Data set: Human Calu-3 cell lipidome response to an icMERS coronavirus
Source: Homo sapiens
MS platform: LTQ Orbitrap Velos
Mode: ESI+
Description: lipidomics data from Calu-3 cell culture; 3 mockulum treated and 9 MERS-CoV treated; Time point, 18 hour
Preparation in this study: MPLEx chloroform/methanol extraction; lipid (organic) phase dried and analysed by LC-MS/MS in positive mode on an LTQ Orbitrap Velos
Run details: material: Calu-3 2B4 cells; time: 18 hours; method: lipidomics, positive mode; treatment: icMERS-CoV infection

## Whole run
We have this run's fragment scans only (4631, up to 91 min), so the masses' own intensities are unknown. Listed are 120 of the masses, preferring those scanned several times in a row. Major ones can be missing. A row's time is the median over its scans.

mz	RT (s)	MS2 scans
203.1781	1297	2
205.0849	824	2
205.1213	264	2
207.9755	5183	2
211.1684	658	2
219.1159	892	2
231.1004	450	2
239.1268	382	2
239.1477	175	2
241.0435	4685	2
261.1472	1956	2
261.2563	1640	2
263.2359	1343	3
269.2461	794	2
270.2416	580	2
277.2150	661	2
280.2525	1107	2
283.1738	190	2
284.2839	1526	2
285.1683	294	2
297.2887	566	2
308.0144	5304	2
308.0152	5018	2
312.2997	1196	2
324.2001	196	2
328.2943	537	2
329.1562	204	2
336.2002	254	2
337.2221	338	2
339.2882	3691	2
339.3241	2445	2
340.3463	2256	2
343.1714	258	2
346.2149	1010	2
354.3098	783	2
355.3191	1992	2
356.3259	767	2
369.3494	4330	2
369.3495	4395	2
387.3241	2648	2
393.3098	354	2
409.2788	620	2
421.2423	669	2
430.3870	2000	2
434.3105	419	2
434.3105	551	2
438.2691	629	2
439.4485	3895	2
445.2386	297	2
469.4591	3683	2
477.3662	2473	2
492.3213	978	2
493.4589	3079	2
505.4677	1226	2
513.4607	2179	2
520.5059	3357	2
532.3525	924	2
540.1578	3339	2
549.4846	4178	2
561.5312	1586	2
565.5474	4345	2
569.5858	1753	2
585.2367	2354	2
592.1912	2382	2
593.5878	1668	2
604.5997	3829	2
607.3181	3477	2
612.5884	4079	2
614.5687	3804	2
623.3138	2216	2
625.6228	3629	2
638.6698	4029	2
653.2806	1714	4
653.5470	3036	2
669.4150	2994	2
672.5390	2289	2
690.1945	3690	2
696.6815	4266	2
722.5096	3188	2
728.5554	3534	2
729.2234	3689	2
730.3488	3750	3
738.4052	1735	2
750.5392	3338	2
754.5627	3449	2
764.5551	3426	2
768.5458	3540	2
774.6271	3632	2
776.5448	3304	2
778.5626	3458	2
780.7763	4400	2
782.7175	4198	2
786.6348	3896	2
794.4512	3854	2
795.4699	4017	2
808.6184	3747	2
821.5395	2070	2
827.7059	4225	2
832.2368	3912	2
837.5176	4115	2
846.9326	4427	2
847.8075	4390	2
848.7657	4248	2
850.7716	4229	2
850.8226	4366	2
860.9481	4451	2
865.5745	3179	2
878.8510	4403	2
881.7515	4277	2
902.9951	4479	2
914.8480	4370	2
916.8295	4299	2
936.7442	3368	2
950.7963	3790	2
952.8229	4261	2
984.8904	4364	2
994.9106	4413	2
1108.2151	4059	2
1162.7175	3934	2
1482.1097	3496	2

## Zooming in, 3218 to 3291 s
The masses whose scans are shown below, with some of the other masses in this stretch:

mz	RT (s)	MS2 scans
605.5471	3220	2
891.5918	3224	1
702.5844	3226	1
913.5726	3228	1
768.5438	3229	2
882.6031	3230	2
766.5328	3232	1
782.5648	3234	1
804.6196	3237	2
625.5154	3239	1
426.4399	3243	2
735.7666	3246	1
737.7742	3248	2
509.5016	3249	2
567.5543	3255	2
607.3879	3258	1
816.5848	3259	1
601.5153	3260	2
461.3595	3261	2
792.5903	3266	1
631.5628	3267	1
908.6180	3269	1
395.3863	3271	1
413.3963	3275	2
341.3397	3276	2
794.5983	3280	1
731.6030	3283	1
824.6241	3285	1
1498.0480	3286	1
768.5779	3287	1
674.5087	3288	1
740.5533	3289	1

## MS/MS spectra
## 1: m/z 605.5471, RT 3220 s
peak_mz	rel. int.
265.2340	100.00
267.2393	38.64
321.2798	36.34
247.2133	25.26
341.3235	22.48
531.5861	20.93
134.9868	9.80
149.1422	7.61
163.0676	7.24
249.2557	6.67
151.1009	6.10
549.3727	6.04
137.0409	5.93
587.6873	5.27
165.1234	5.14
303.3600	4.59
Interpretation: Ion formula C39H73O4+; adduct and structure open. This scan alone may not settle the call.

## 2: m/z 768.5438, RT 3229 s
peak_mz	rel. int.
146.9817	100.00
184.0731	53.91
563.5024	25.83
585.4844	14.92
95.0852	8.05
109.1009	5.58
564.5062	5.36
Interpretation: Likely formula C41H80NO8P ([M+Na]+, ion C41H80NNaO8P+). Likely class: Glycerophospholipids.
Fragment ions: 95.0852: C7H11+; 109.1009: C8H13+; 146.9817: C2H5NaO4P+; 585.4844: C36H66NaO4+

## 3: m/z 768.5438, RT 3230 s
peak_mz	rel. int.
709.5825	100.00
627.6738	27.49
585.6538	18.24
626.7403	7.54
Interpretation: Tentative composition C41H80NNaO8P+. This scan alone may not settle the call.

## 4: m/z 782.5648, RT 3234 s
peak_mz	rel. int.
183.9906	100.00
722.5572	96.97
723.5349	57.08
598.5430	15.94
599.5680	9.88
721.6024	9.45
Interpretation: Tentative composition C44H81NO8P+.

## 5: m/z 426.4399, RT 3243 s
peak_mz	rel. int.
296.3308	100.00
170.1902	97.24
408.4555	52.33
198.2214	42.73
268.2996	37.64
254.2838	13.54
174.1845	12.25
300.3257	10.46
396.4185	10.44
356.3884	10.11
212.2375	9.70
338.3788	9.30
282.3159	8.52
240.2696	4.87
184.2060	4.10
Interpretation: Tentative composition C26H56N3O+.
Fragment ions: 170.1902: C11H24N+; 174.1845: C10H24NO+; 184.2060: C12H26N+; 198.2214: C13H28N+; 212.2375: C14H30N+; 254.2838: C17H36N+; 268.2996: C18H38N+; 282.3159: C19H40N+; 296.3308: C20H42N+; 300.3257: C19H42NO+; 338.3788: C23H48N+ (loss of C3H8N2O); 356.3884: C23H50NO+ (loss of C3H6N2)

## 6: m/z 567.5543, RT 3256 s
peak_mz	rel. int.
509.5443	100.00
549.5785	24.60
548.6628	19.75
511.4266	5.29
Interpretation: Likely inorganic or metal-containing ion. This scan alone may not settle the call.

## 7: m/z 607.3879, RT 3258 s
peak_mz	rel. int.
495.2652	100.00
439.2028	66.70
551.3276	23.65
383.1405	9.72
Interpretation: Likely formula C38H55O4P ([M+H]+, ion C38H56O4P+). Likely class: Organic phosphoric acids and derivatives.
Fragment ions: 383.1405: C22H24O4P+; 439.2028: C26H32O4P+; 495.2652: C30H40O4P+; 551.3276: C34H48O4P+ (loss of C4H8)
Possible structures for C38H55O4P [M+H]+ (probability): CC(C)(C)c1ccc(OP(=O)(Oc2ccc(C(C)(C)C)cc2C(C)(C)C)Oc2ccc(C(C)(C)C)cc2C(C)(C)C)cc1 (in silico): 16%; (2-tert-butylphenyl) bis(2,4-ditert-butylphenyl) phosphate, CC(C)(C)c1ccc(OP(=O)(Oc2ccccc2C(C)(C)C)Oc2ccc(C(C)(C)C)cc2C(C)(C)C)c(C(C)(C)C)c1: 4%; none of these: 80%

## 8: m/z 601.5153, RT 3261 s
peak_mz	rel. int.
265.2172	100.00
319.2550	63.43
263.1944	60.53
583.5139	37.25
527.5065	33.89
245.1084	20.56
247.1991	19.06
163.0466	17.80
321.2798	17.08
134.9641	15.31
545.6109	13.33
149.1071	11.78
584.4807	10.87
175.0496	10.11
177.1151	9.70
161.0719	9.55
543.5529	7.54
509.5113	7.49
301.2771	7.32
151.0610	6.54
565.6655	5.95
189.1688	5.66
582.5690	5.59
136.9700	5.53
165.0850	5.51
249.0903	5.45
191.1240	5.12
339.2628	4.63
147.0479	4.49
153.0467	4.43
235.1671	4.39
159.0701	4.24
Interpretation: Tentative composition C39H69O4+. This scan alone may not settle the call.

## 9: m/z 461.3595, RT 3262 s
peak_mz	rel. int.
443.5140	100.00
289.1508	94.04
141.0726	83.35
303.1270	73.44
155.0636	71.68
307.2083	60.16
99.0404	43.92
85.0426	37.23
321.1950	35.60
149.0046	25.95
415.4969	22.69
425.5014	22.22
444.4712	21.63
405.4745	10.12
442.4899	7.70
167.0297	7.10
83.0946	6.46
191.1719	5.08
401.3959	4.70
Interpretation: Ion formula C29H49O4+; adduct and structure open. This scan alone may not settle the call. Some main peaks are unassigned, so the spectrum may be mixed.

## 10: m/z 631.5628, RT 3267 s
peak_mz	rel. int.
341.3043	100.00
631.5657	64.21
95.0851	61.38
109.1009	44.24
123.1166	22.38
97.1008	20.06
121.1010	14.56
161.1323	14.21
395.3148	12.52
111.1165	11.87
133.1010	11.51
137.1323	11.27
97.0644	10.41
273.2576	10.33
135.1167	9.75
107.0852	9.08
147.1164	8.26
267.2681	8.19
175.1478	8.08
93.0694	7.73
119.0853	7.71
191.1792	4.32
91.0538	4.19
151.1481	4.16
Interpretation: Likely formula C41H76O5 ([M+H-H2O]+, ion C41H75O4+).
Fragment ions: 91.0538: C7H7+; 93.0694: C7H9+; 95.0851: C7H11+; 97.0644: C6H9O+; 97.1008: C7H13+; 107.0852: C8H11+; 109.1009: C8H13+; 111.1165: C8H15+; 119.0853: C9H11+; 121.1010: C9H13+; 123.1166: C9H15+; 133.1010: C10H13+; 135.1167: C10H15+; 137.1323: C10H17+; 147.1164: C11H15+; 151.1481: C11H19+; 161.1323: C12H17+; 175.1478: C13H19+; 191.1792: C14H23+; 267.2681: C18H35O+; 273.2576: C20H33+; 341.3043: C21H41O3+; 395.3148: C24H43O4+; 631.5657: precursor

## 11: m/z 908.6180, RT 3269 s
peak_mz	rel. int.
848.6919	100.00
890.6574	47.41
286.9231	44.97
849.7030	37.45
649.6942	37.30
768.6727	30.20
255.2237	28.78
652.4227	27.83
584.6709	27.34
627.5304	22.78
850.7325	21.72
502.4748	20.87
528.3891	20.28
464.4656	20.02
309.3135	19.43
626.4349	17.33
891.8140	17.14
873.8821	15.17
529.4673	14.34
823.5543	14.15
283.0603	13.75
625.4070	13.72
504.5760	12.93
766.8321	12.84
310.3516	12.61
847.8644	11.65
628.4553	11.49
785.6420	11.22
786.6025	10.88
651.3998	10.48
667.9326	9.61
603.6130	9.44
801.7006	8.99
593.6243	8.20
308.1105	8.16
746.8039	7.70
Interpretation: Tentative composition C47H91NO13P+.

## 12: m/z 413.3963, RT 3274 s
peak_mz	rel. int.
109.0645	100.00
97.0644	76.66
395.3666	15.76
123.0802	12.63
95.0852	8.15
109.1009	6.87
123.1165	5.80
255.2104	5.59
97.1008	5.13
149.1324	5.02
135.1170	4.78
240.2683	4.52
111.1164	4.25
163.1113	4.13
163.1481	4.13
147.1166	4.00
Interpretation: Tentative composition C26H53O3+.
Fragment ions: 95.0852: C7H11+; 97.0644: C6H9O+; 97.1008: C7H13+; 109.0645: C7H9O+; 109.1009: C8H13+; 111.1164: C8H15+; 123.0802: C8H11O+; 123.1165: C9H15+; 135.1170: C10H15+; 147.1166: C11H15+; 149.1324: C11H17+; 163.1481: C12H19+

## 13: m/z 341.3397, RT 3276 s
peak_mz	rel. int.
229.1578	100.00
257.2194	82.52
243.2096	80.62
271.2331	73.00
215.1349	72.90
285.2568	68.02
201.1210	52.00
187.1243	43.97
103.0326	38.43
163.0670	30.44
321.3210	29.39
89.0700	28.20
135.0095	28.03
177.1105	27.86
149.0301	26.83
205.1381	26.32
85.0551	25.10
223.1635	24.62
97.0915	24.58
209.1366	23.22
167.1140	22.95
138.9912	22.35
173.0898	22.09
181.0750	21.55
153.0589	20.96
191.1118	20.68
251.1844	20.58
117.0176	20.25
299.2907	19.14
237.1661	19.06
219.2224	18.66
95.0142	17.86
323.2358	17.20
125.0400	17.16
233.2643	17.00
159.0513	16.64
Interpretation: Ion formula C22H45O2+; adduct and structure open. This scan alone may not settle the call. Some main peaks are unassigned, so the spectrum may be mixed.

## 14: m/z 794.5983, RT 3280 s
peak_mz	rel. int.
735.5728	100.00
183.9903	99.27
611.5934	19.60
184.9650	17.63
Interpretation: Tentative composition C46H85NO7P+. This scan alone may not settle the call.

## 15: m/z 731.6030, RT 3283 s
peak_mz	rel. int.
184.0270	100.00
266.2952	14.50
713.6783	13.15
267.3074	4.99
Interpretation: Tentative composition C41H84N2O6P+.

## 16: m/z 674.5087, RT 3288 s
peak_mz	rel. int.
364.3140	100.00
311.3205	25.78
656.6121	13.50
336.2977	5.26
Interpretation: Tentative composition C37H73NO7P+. This scan alone may not settle the call.

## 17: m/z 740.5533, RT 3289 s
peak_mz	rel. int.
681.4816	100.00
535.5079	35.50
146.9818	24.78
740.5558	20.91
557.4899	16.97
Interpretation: A weak lead: PC O-32:1, C40H80NO7P, [M+Na]+.
Fragment ions: 146.9818: C2H5NaO4P+; 535.5079: C35H67O3+; 557.4899: C35H66NaO3+; 681.4816: C37H71NaO7P+ (loss of C3H9N); 740.5558: precursor

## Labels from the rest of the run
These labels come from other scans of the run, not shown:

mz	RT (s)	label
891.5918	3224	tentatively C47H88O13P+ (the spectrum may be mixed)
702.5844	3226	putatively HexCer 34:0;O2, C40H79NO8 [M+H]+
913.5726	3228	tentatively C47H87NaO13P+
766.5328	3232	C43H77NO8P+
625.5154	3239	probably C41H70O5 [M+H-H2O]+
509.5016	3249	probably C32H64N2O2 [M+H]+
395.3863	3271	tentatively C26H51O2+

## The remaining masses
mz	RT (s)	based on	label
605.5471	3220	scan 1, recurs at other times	probably C39H73O4+ (perhaps background, or a peak's tail)
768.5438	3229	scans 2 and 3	probably C41H80NO8P [M+Na]+
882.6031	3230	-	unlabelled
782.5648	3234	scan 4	tentatively C44H81NO8P+
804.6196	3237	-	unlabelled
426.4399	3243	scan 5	tentatively C26H56N3O+
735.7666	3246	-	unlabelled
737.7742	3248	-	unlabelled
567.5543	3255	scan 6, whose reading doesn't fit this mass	unlabelled
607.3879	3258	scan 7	probably C38H55O4P [M+H]+
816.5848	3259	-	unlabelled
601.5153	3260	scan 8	tentatively C39H69O4+
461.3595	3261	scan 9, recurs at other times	probably C29H49O4+ (the spectrum may be mixed) (perhaps background, or a peak's tail)
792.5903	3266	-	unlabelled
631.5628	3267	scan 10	probably C41H76O5 [M+H-H2O]+
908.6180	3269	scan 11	tentatively C47H91NO13P+
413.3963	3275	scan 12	tentatively C26H53O3+
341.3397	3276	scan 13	probably C22H45O2+ (the spectrum may be mixed)
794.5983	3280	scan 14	tentatively C46H85NO7P+
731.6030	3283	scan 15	tentatively C41H84N2O6P+
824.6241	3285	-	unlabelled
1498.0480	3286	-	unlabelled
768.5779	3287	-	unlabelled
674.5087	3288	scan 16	tentatively C37H73NO7P+
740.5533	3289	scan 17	tentatively PC O-32:1, C40H80NO7P [M+Na]+